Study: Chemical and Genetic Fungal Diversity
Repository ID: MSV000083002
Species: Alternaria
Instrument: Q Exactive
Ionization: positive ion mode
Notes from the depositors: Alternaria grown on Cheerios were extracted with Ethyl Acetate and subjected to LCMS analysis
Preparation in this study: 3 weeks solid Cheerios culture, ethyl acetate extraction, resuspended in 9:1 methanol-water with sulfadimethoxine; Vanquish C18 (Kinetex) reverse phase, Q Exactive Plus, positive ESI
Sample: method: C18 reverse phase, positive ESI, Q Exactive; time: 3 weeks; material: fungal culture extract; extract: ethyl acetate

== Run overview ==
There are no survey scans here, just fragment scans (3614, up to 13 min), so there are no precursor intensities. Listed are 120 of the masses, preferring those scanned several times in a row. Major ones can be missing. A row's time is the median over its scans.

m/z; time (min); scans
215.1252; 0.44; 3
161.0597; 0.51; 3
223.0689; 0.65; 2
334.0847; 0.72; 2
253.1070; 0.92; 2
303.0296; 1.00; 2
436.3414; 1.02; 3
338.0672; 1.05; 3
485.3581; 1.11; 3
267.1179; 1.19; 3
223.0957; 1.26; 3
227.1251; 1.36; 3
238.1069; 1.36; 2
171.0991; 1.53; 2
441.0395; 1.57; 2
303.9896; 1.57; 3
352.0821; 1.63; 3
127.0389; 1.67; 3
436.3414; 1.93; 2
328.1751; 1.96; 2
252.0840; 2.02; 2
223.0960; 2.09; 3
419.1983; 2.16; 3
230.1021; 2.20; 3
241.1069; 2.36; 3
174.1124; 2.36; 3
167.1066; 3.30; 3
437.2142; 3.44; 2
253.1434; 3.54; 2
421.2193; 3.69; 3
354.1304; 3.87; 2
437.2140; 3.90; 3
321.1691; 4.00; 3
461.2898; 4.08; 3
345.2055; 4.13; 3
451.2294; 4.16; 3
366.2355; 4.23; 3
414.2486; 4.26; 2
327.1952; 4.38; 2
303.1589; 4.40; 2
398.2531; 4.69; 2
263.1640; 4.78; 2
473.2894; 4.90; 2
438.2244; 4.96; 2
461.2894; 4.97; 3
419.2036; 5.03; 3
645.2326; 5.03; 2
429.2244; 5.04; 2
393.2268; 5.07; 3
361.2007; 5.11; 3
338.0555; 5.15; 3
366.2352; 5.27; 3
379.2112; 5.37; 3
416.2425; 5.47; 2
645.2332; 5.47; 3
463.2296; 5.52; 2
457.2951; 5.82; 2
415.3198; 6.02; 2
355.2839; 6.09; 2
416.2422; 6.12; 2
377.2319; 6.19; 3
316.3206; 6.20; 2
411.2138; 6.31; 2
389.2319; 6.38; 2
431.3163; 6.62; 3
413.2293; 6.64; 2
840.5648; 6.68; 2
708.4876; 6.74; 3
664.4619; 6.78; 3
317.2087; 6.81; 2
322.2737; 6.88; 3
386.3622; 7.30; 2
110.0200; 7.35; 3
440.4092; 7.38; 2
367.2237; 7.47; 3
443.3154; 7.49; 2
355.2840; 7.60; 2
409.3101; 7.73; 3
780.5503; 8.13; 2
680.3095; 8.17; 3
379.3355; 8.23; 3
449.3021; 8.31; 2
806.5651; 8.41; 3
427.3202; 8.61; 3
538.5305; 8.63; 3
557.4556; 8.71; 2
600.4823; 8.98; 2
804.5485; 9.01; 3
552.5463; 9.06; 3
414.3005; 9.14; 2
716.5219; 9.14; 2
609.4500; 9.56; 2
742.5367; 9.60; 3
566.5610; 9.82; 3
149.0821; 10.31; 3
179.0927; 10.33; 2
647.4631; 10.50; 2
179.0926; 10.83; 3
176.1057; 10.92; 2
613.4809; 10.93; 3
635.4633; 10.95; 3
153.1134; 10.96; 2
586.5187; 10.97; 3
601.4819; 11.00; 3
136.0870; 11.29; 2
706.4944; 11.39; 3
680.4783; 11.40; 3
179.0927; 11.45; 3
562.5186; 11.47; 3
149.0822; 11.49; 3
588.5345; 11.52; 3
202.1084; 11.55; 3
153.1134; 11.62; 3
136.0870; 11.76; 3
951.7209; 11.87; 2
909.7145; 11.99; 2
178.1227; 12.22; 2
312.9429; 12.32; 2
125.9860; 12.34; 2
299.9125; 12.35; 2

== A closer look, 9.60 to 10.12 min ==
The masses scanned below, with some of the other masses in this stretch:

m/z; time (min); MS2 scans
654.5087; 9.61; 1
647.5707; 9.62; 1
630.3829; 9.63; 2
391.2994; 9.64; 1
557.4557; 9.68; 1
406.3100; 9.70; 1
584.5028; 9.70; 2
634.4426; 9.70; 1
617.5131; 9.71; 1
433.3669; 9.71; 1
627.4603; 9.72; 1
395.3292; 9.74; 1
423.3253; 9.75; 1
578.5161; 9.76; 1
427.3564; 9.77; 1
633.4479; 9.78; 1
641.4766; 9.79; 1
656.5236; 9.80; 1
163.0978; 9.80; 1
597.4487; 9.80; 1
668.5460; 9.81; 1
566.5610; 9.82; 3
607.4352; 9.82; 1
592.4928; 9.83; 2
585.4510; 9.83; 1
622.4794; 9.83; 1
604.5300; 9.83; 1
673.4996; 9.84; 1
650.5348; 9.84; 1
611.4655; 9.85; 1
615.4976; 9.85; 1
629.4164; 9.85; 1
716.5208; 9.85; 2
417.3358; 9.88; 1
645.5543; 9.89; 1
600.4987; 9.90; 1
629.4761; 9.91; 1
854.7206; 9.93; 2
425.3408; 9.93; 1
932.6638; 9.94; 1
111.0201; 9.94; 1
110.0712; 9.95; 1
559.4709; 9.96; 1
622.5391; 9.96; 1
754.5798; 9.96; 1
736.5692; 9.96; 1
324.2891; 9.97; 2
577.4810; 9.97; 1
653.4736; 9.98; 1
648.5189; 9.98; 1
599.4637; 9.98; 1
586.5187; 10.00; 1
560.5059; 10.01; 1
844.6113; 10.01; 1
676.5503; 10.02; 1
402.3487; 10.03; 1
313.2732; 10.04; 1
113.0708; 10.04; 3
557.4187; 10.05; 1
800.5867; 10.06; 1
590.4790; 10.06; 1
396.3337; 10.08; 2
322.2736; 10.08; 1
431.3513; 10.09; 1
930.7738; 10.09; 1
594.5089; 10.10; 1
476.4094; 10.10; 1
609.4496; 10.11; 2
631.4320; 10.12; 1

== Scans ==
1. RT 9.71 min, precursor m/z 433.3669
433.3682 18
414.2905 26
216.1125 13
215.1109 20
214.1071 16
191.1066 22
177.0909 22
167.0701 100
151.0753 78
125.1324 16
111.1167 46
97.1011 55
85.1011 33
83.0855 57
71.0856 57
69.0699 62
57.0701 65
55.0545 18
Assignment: Tentative composition C28H49O3+. This ion alone may not settle the call. Confidence 0.57.
Annotated peaks: 433.3682 = precursor; 191.1066 = C12H15O2+; 177.0909 = C11H13O2+; 167.0701 = C9H11O3+; 151.0753 = C9H11O2+; 125.1324 = C9H17+; 111.1167 = C8H15+; 97.1011 = C7H13+; 85.1011 = C6H13+; 83.0855 = C6H11+; 71.0856 = C5H11+; 69.0699 = C5H9+; 57.0701 = C4H9+; 55.0545 = C4H7+

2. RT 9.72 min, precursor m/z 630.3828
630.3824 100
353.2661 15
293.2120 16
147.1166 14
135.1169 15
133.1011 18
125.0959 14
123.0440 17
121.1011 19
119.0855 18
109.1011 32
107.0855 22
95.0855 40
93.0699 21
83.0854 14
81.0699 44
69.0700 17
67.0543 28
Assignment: C31H53N5NaO7+; most likely C31H53N5O7 as [M+Na]+. No structure assigned. Confidence 0.91. Likely class: Peptidomimetics. This ion alone may not settle the call.
Annotated peaks: 630.3824 = precursor; 293.2120 = C19H28NNa+•; 147.1166 = C11H15+; 135.1169 = C10H15+; 133.1011 = C10H13+; 125.0959 = C8H13O+; 123.0440 = C7H7O2+; 119.0855 = C9H11+; 109.1011 = C8H13+; 107.0855 = C8H11+; 95.0855 = C7H11+; 93.0699 = C7H9+; 83.0854 = C6H11+; 81.0699 = C6H9+; 69.0700 = C5H9+; 67.0543 = C5H7+

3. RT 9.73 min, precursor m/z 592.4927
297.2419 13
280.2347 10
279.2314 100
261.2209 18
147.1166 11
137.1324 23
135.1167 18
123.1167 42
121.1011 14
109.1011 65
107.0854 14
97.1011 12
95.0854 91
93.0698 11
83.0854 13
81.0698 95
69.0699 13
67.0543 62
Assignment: C36H66NO5+; most likely C36H62O5 as [M+NH4]+. No structure assigned. Confidence 0.89.
Annotated peaks: 297.2419 = C18H33O3+; 279.2314 = C18H31O2+; 261.2209 = C18H29O+; 147.1166 = C11H15+; 137.1324 = C10H17+; 135.1167 = C10H15+; 123.1167 = C9H15+; 109.1011 = C8H13+; 107.0854 = C8H11+; 97.1011 = C7H13+; 95.0854 = C7H11+; 93.0698 = C7H9+; 83.0854 = C6H11+; 81.0698 = C6H9+; 69.0699 = C5H9+; 67.0543 = C5H7+

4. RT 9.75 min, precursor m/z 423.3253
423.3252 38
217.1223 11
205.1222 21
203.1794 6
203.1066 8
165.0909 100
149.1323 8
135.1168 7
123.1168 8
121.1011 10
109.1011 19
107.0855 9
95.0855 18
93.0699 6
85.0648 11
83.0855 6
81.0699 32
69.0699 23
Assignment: Tentative composition C29H43O2+. Confidence 0.81. Likely class: Prenol lipids.
Chance of each structure: CC(C)=CCCC(C)=CC=CC(C)=CCCC1(C)CCc2c(C)c(O)c(C)c(C)c2O1 as [M+H]+ (0.14); Vatiquinone, CC(C)=CCCC(C)=CCCC(C)=CCCC(C)(O)CCC1=C(C)C(=O)C(C)=C(C)C1=O as [M+H-H2O]+ (0.07); not listed (0.79)
Annotated peaks: 423.3252 = precursor; 217.1223 = C14H17O2+; 205.1222 = C13H17O2+; 203.1794 = C15H23+; 203.1066 = C13H15O2+; 165.0909 = C10H13O2+; 149.1323 = C11H17+; 135.1168 = C10H15+; 123.1168 = C9H15+; 109.1011 = C8H13+; 107.0855 = C8H11+; 95.0855 = C7H11+; 93.0699 = C7H9+; 85.0648 = C5H9O+; 83.0855 = C6H11+; 81.0699 = C6H9+; 69.0699 = C5H9+

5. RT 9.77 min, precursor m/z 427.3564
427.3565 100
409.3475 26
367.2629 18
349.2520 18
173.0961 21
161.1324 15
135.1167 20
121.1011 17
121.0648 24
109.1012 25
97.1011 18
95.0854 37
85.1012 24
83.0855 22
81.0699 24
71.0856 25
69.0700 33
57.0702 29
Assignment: Composition C29H47O2+; not identified further. Confidence 0.99. Likely class: Steroids and steroid derivatives.
Annotated peaks: 427.3565 = precursor; 409.3475 = C29H45O+ loss of H2O; 173.0961 = C12H13O+; 161.1324 = C12H17+; 135.1167 = C10H15+; 121.0648 = C8H9O+; 109.1012 = C8H13+; 97.1011 = C7H13+; 95.0854 = C7H11+; 85.1012 = C6H13+; 83.0855 = C6H11+; 81.0699 = C6H9+; 71.0856 = C5H11+; 69.0700 = C5H9+; 57.0702 = C4H9+

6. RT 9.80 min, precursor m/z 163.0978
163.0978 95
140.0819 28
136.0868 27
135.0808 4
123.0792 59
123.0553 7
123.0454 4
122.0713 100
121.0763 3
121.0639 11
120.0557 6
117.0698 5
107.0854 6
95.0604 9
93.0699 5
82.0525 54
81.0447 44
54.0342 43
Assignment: Composition C8H11N4+; not identified further. Confidence 1.00.
Annotated peaks: 163.0978 = precursor; 136.0868 = C7H10N3+ loss of HCN; 123.0792 = C6H9N3+•; 122.0713 = C6H8N3+ loss of C2H3N; 121.0639 = C6H7N3+•; 120.0557 = C6H6N3+ loss of C2H5N; 95.0604 = C5H7N2+ loss of C3H4N2; 81.0447 = C4H5N2+ loss of C4H6N2; 54.0342 = C3H4N+ loss of C5H7N3

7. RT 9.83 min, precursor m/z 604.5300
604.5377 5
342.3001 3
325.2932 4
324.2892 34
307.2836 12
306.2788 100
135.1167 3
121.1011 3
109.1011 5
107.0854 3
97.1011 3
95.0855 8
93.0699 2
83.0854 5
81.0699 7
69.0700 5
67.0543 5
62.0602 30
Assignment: Composition C38H70NO4+; not identified further. This ion alone may not settle the call. Confidence 0.93.
Annotated peaks: 324.2892 = C20H38NO2+; 306.2788 = C20H36NO+; 109.1011 = C8H13+; 95.0855 = C7H11+; 83.0854 = C6H11+; 81.0699 = C6H9+; 69.0700 = C5H9+; 67.0543 = C5H7+; 62.0602 = C2H8NO+

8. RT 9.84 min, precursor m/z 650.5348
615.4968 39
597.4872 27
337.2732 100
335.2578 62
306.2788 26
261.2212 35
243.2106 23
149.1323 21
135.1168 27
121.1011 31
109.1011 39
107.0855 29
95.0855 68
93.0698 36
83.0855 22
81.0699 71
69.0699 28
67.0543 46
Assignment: Composition C39H72NO6+; not identified further. Confidence 0.97. Likely class: Glycerolipids.
Annotated peaks: 615.4968 = C39H67O5+ loss of H2O + NH3; 597.4872 = C39H65O4+ loss of 2 H2O + NH3; 337.2732 = C21H37O3+; 335.2578 = C21H35O3+; 306.2788 = C20H36NO+; 261.2212 = C18H29O+; 243.2106 = C18H27+; 149.1323 = C11H17+; 135.1168 = C10H15+; 109.1011 = C8H13+; 107.0855 = C8H11+; 95.0855 = C7H11+; 93.0698 = C7H9+; 83.0855 = C6H11+; 81.0699 = C6H9+; 69.0699 = C5H9+; 67.0543 = C5H7+

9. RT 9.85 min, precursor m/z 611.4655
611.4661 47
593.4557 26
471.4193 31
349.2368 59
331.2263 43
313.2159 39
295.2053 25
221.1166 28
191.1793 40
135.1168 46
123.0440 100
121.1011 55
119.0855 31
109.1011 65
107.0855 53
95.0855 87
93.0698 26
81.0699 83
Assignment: Tentative composition C39H63O5+. This ion alone may not settle the call. Confidence 0.78.
Annotated peaks: 611.4661 = precursor; 593.4557 = C39H61O4+ loss of H2O; 471.4193 = C32H55O2+ loss of C7H8O3; 349.2368 = C21H33O4+; 331.2263 = C21H31O3+; 313.2159 = C21H29O2+; 295.2053 = C21H27O+; 221.1166 = C13H17O3+; 191.1793 = C14H23+; 135.1168 = C10H15+; 123.0440 = C7H7O2+; 119.0855 = C9H11+; 109.1011 = C8H13+; 107.0855 = C8H11+; 95.0855 = C7H11+; 93.0698 = C7H9+; 81.0699 = C6H9+

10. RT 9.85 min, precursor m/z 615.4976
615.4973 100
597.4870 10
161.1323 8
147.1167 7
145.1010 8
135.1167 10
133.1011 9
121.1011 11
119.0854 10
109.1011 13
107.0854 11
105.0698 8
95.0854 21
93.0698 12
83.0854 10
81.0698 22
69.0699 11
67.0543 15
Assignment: Composition C39H67O5+; not identified further. Confidence 0.99.
Annotated peaks: 615.4973 = precursor; 597.4870 = C39H65O4+ loss of H2O; 161.1323 = C12H17+; 147.1167 = C11H15+; 145.1010 = C11H13+; 135.1167 = C10H15+; 133.1011 = C10H13+; 119.0854 = C9H11+; 109.1011 = C8H13+; 107.0854 = C8H11+; 105.0698 = C8H9+; 95.0854 = C7H11+; 93.0698 = C7H9+; 83.0854 = C6H11+; 81.0698 = C6H9+; 69.0699 = C5H9+; 67.0543 = C5H7+

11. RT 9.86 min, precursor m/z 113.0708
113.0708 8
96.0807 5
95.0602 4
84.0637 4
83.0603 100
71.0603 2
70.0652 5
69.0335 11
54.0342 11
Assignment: Composition C5H9N2O+; not identified further. Confidence 1.00.
Annotated peaks: 113.0708 = precursor; 95.0602 = C5H7N2+ loss of H2O; 83.0603 = C4H7N2+ loss of CH2O; 70.0652 = C4H8N+ loss of HNCO; 69.0335 = C4H5O+ loss of CH4N2; 54.0342 = C3H4N+ loss of C2H5NO

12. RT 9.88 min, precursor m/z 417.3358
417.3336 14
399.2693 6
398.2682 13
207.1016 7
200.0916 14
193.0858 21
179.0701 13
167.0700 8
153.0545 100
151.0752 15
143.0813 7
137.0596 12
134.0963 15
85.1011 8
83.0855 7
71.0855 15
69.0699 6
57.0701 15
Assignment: Composition C27H45O3+; not identified further. Confidence 1.00.
Annotated peaks: 417.3336 = precursor; 207.1016 = C12H15O3+; 193.0858 = C11H13O3+; 179.0701 = C10H11O3+; 167.0700 = C9H11O3+; 153.0545 = C8H9O3+; 151.0752 = C9H11O2+; 137.0596 = C8H9O2+; 85.1011 = C6H13+; 83.0855 = C6H11+; 71.0855 = C5H11+; 69.0699 = C5H9+; 57.0701 = C4H9+

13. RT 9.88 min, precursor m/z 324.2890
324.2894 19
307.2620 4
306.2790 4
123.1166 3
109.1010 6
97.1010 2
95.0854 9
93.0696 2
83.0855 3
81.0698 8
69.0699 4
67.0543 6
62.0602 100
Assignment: Composition C20H38NO2+; not identified further. Confidence 1.00. Likely class: Organonitrogen compounds.
Annotated peaks: 324.2894 = precursor; 307.2620 = C20H35O2+ loss of NH3; 306.2790 = C20H36NO+ loss of H2O; 109.1010 = C8H13+; 95.0854 = C7H11+; 81.0698 = C6H9+; 67.0543 = C5H7+; 62.0602 = C2H8NO+

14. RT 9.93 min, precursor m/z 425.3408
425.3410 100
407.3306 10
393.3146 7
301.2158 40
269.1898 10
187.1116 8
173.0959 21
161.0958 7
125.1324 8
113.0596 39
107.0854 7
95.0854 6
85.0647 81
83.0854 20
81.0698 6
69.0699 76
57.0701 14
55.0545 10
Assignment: C29H45O2+; most likely C29H44O2 as [M+H]+. No structure assigned. Confidence 0.81. Likely class: Steroids and steroid derivatives.
Annotated peaks: 425.3410 = precursor; 407.3306 = C29H43O+ loss of H2O; 393.3146 = C28H41O+ loss of CH4O; 301.2158 = C20H29O2+ loss of C9H16; 269.1898 = C19H25O+ loss of C10H20O; 187.1116 = C13H15O+; 173.0959 = C12H13O+; 161.0958 = C11H13O+; 125.1324 = C9H17+; 113.0596 = C6H9O2+; 107.0854 = C8H11+; 95.0854 = C7H11+; 85.0647 = C5H9O+; 83.0854 = C6H11+; 81.0698 = C6H9+; 69.0699 = C5H9+; 57.0701 = C4H9+; 55.0545 = C4H7+

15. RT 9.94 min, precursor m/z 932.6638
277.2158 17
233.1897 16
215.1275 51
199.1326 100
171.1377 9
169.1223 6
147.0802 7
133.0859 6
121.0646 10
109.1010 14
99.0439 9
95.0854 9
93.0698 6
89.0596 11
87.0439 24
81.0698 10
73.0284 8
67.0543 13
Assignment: Small ions: 171.1377 C10H19O2+, 169.1223 C10H17O2+, 133.0859 C6H13O3+, 121.0646 C8H9O+, 109.1010 C8H13+, 99.0439 C5H7O2+, 95.0854 C7H11+, 93.0698 C7H9+, 89.0596 C4H9O2+, 87.0439 C4H7O2+, 81.0698 C6H9+, 73.0284 C3H5O2+, 67.0543 C5H7+.

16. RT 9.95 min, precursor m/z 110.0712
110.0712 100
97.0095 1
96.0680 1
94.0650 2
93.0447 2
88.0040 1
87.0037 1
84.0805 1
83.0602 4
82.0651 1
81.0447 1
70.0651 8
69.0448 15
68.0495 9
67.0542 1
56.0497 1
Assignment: Composition C5H8N3+; not identified further. Confidence 1.00.
Annotated peaks: 110.0712 = precursor; 93.0447 = C5H5N2+ loss of NH3; 83.0602 = C4H7N2+ loss of HCN; 81.0447 = C4H5N2+ loss of CH3N; 70.0651 = C4H8N+ loss of CN2; 69.0448 = C3H5N2+ loss of C2H3N; 68.0495 = C4H6N+ loss of CH2N2; 56.0497 = C3H6N+ loss of C2H2N2

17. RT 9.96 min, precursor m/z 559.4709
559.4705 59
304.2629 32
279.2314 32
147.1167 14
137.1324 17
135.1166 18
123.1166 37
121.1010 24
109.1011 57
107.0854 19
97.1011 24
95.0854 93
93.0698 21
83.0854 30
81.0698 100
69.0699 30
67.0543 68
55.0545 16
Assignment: Tentative composition C36H63O4+. Confidence 0.82.
Annotated peaks: 559.4705 = precursor; 279.2314 = C18H31O2+; 147.1167 = C11H15+; 137.1324 = C10H17+; 135.1166 = C10H15+; 123.1166 = C9H15+; 109.1011 = C8H13+; 107.0854 = C8H11+; 97.1011 = C7H13+; 95.0854 = C7H11+; 93.0698 = C7H9+; 83.0854 = C6H11+; 81.0698 = C6H9+; 69.0699 = C5H9+; 67.0543 = C5H7+; 55.0545 = C4H7+

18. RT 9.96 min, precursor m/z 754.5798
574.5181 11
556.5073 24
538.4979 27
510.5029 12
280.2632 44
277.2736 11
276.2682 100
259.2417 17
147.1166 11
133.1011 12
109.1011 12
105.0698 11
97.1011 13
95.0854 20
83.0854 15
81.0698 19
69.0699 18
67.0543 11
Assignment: C43H80NO9+; most likely C43H79NO9 as [M+H]+. No structure assigned. Confidence 0.91.
Annotated peaks: 574.5181 = C37H68NO3+ loss of C6H12O6; 556.5073 = C37H66NO2+ loss of C6H14O7; 510.5029 = C36H64N+; 280.2632 = C18H34NO+; 276.2682 = C19H34N+; 259.2417 = C19H31+; 147.1166 = C11H15+; 133.1011 = C10H13+; 109.1011 = C8H13+; 105.0698 = C8H9+; 97.1011 = C7H13+; 95.0854 = C7H11+; 83.0854 = C6H11+; 81.0698 = C6H9+; 69.0699 = C5H9+; 67.0543 = C5H7+

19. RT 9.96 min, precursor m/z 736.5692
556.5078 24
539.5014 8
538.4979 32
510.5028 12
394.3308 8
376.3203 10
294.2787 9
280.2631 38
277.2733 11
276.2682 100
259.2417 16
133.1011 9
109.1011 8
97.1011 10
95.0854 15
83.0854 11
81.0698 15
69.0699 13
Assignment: Appears at about the same time as scan 18, and the two masses fit one molecule, C43H79NO9, as [M+H]+ there and [M+H-H2O]+ here. That would make the ion C43H78NO8+.
Annotated peaks: 556.5078 = C37H66NO2+ loss of C6H12O6; 538.4979 = C37H64NO+ loss of C6H14O7; 510.5028 = C36H64N+; 394.3308 = C24H44NO3+; 376.3203 = C24H42NO2+; 294.2787 = C19H36NO+; 280.2631 = C18H34NO+; 276.2682 = C19H34N+; 259.2417 = C19H31+; 133.1011 = C10H13+; 109.1011 = C8H13+; 97.1011 = C7H13+; 95.0854 = C7H11+; 83.0854 = C6H11+; 81.0698 = C6H9+; 69.0699 = C5H9+

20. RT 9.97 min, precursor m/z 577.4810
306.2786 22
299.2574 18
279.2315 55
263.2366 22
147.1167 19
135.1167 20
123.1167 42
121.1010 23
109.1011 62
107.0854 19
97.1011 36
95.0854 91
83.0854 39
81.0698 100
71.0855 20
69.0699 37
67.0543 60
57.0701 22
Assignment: Tentative composition C36H65O5+. This ion alone may not settle the call. Confidence 0.69.
Annotated peaks: 299.2574 = C18H35O3+; 279.2315 = C18H31O2+; 263.2366 = C18H31O+; 147.1167 = C11H15+; 135.1167 = C10H15+; 123.1167 = C9H15+; 109.1011 = C8H13+; 107.0854 = C8H11+; 97.1011 = C7H13+; 95.0854 = C7H11+; 83.0854 = C6H11+; 81.0698 = C6H9+; 71.0855 = C5H11+; 69.0699 = C5H9+; 67.0543 = C5H7+; 57.0701 = C4H9+

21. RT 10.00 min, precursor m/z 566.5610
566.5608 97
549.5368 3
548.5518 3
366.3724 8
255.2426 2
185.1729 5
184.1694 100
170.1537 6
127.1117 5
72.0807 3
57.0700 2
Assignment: C35H72N3O2+; most likely C35H71N3O2 as [M+H]+. No structure assigned. Confidence 0.88. Likely class: Fatty Acyls.
Chance of each structure for C35H71N3O2 [M+H]+: CCCCCCCCCCCCCCCCCCCC(=O)NCCCCNCCCNC(=O)CCCCCCC (in silico) (0.14); not listed (0.86)
Annotated peaks: 566.5608 = precursor; 366.3724 = C24H48NO+; 184.1694 = C11H22NO+; 170.1537 = C10H20NO+; 127.1117 = C8H15O+

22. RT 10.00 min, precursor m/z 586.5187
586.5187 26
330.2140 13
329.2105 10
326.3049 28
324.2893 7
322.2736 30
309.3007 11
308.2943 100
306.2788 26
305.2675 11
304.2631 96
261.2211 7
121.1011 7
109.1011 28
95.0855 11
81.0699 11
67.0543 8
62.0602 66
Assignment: Tentative composition C38H68NO3+. Confidence 0.78.
Annotated peaks: 586.5187 = precursor; 326.3049 = C20H40NO2+; 324.2893 = C20H38NO2+; 322.2736 = C20H36NO2+; 308.2943 = C20H38NO+; 306.2788 = C20H36NO+; 304.2631 = C20H34NO+; 261.2211 = C18H29O+; 109.1011 = C8H13+; 95.0855 = C7H11+; 81.0699 = C6H9+; 67.0543 = C5H7+; 62.0602 = C2H8NO+

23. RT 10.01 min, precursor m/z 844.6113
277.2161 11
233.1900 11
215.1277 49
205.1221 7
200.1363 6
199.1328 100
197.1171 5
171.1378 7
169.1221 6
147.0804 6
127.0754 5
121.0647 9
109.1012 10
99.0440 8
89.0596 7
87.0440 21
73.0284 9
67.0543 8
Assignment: Small ions: 171.1378 C10H19O2+, 169.1221 C10H17O2+, 127.0754 C7H11O2+, 121.0647 C8H9O+, 109.1012 C8H13+, 99.0440 C5H7O2+, 89.0596 C4H9O2+, 87.0440 C4H7O2+, 73.0284 C3H5O2+, 67.0543 C5H7+.

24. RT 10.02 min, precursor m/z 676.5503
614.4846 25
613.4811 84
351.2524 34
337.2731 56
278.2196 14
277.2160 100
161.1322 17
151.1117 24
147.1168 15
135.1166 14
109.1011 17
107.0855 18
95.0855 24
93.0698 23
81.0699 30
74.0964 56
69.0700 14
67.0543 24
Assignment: Formula only (level 4): ion C41H74NO6+; adduct uncertain.
Annotated peaks: 613.4811 = C39H65O5+; 351.2524 = C21H35O4+; 337.2731 = C21H37O3+; 277.2160 = C18H29O2+; 161.1322 = C12H17+; 151.1117 = C10H15O+; 147.1168 = C11H15+; 135.1166 = C10H15+; 109.1011 = C8H13+; 107.0855 = C8H11+; 95.0855 = C7H11+; 93.0698 = C7H9+; 81.0699 = C6H9+; 69.0700 = C5H9+; 67.0543 = C5H7+

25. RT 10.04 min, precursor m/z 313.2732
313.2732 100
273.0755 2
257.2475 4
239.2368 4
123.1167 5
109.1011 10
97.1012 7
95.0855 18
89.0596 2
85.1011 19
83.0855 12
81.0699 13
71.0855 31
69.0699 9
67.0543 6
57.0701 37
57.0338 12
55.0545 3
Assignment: Composition C19H37O3+; not identified further. Confidence 1.00. Likely class: Glycerolipids.
Annotated peaks: 313.2732 = precursor; 257.2475 = C16H33O2+ loss of C3H4O; 239.2368 = C16H31O+ loss of C3H6O2; 123.1167 = C9H15+ loss of C10H22O3; 109.1011 = C8H13+; 97.1012 = C7H13+; 95.0855 = C7H11+; 85.1011 = C6H13+; 83.0855 = C6H11+; 81.0699 = C6H9+; 71.0855 = C5H11+; 69.0699 = C5H9+; 67.0543 = C5H7+; 57.0701 = C4H9+; 57.0338 = C3H5O+; 55.0545 = C4H7+

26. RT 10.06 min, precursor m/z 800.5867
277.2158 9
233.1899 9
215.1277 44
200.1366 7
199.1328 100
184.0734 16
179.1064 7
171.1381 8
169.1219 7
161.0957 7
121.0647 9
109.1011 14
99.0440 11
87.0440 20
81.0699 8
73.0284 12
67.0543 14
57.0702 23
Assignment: Small ions: 171.1381 C10H19O2+, 169.1219 C10H17O2+, 121.0647 C8H9O+, 109.1011 C8H13+, 99.0440 C5H7O2+, 87.0440 C4H7O2+, 81.0699 C6H9+, 73.0284 C3H5O2+, 67.0543 C5H7+, 57.0702 C4H9+.

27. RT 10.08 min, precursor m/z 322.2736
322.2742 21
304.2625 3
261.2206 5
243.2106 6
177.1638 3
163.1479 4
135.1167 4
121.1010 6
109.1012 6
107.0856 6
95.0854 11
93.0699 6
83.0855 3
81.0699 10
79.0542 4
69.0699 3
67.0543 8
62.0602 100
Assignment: Composition C20H36NO2+; not identified further. Confidence 1.00. Likely class: Organonitrogen compounds.
Annotated peaks: 322.2742 = precursor; 261.2206 = C18H29O+ loss of C2H7NO; 243.2106 = C18H27+; 135.1167 = C10H15+ loss of C10H21NO2; 109.1012 = C8H13+; 107.0856 = C8H11+; 95.0854 = C7H11+; 93.0699 = C7H9+; 81.0699 = C6H9+; 67.0543 = C5H7+; 62.0602 = C2H8NO+

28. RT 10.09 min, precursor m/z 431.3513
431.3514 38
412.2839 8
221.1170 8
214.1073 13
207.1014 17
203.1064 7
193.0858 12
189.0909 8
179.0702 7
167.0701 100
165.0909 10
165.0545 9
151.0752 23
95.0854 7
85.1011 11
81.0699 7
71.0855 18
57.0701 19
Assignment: Composition C28H47O3+; not identified further. Confidence 0.99.
Annotated peaks: 431.3514 = precursor; 221.1170 = C13H17O3+; 207.1014 = C12H15O3+; 203.1064 = C13H15O2+; 193.0858 = C11H13O3+; 189.0909 = C12H13O2+; 179.0702 = C10H11O3+; 167.0701 = C9H11O3+; 165.0909 = C10H13O2+; 165.0545 = C9H9O3+; 151.0752 = C9H11O2+; 95.0854 = C7H11+; 85.1011 = C6H13+; 81.0699 = C6H9+; 71.0855 = C5H11+; 57.0701 = C4H9+

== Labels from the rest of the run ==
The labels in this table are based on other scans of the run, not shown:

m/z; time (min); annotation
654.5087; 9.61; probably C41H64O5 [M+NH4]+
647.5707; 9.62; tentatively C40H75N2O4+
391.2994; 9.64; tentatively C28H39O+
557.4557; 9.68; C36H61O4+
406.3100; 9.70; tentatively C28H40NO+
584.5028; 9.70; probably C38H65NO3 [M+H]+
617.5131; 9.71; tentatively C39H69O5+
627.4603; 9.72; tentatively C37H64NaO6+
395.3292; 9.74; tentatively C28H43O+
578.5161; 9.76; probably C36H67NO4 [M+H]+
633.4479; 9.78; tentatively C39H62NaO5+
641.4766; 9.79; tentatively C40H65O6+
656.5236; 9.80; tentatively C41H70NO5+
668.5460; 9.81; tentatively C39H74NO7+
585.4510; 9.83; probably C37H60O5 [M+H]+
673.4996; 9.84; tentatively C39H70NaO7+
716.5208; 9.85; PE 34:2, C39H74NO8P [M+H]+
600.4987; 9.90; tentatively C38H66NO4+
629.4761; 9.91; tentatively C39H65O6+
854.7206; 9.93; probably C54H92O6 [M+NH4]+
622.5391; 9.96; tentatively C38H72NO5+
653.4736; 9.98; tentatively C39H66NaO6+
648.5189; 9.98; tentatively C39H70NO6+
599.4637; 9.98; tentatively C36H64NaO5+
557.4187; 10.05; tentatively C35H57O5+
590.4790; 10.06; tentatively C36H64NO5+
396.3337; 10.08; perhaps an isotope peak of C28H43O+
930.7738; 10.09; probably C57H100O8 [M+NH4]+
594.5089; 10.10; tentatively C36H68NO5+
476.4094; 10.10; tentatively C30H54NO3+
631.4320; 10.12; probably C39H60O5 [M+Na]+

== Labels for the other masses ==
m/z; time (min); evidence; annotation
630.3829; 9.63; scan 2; probably C31H53N5O7 [M+Na]+
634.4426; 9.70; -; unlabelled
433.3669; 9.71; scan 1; tentatively C28H49O3+
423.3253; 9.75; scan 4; tentatively C29H43O2+
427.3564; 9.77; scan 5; C29H47O2+
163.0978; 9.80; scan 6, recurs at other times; C8H11N4+ (perhaps background, or a peak's tail)
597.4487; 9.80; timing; probably [M+Na]+ of the molecule that gives 592.4928 (C36H62O5)
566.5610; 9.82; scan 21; probably C35H71N3O2 [M+H]+
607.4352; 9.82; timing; probably [M+Na]+ of the molecule that gives 585.4510 (C37H60O5)
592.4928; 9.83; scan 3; probably C36H62O5 [M+NH4]+
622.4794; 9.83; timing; probably [M+2Na-H]+ of the molecule that gives 578.5161 (C36H67NO4)
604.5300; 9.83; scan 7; probably C38H70NO4+
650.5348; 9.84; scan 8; C39H72NO6+
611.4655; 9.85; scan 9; tentatively C39H63O5+
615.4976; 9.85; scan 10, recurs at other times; C39H67O5+ (perhaps background, or a peak's tail)
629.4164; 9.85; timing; probably [M+2Na-H]+ of the molecule that gives 585.4510 (C37H60O5)
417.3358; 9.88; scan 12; C27H45O3+
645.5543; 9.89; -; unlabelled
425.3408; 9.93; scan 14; probably C29H44O2 [M+H]+
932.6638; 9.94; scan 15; unlabelled
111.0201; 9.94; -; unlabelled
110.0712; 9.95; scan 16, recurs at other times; C5H8N3+ (perhaps background, or a peak's tail)
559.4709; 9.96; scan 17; tentatively C36H63O4+
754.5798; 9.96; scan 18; probably C43H79NO9 [M+H]+
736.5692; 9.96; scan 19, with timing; probably [M+H-H2O]+ of the molecule that gives 754.5798 (C43H79NO9)
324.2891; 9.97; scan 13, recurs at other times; C20H38NO2+ (perhaps background, or a peak's tail)
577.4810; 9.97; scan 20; tentatively C36H65O5+
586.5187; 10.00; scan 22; tentatively C38H68NO3+
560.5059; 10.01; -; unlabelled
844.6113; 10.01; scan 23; unlabelled
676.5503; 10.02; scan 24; C41H74NO6+
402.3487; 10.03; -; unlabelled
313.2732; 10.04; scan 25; C19H37O3+
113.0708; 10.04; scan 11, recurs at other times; C5H9N2O+ (perhaps background, or a peak's tail)
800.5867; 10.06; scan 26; unlabelled
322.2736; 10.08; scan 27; C20H36NO2+
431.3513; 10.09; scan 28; C28H47O3+
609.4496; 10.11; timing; probably [M+H]+ of the molecule that gives 631.4320 (C39H60O5)

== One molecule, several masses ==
- At 9.76 min, 2 masses probably come from one molecule, C36H67NO4: 578.5161 [M+H]+ and 622.4794 [M+2Na-H]+.
- At 9.83 min, 2 masses probably come from one molecule, C36H62O5: 592.4928 [M+NH4]+ and 597.4487 [M+Na]+.
- At 9.83 min, 3 masses probably come from one molecule, C37H60O5: 585.4510 [M+H]+, 607.4352 [M+Na]+ and 629.4164 [M+2Na-H]+.
- At 9.96 min, 2 masses probably come from one molecule, C43H79NO9: 754.5798 [M+H]+ and 736.5692 [M+H-H2O]+.
- At 10.12 min, 2 masses probably come from one molecule, C39H60O5: 631.4320 [M+Na]+ and 609.4496 [M+H]+.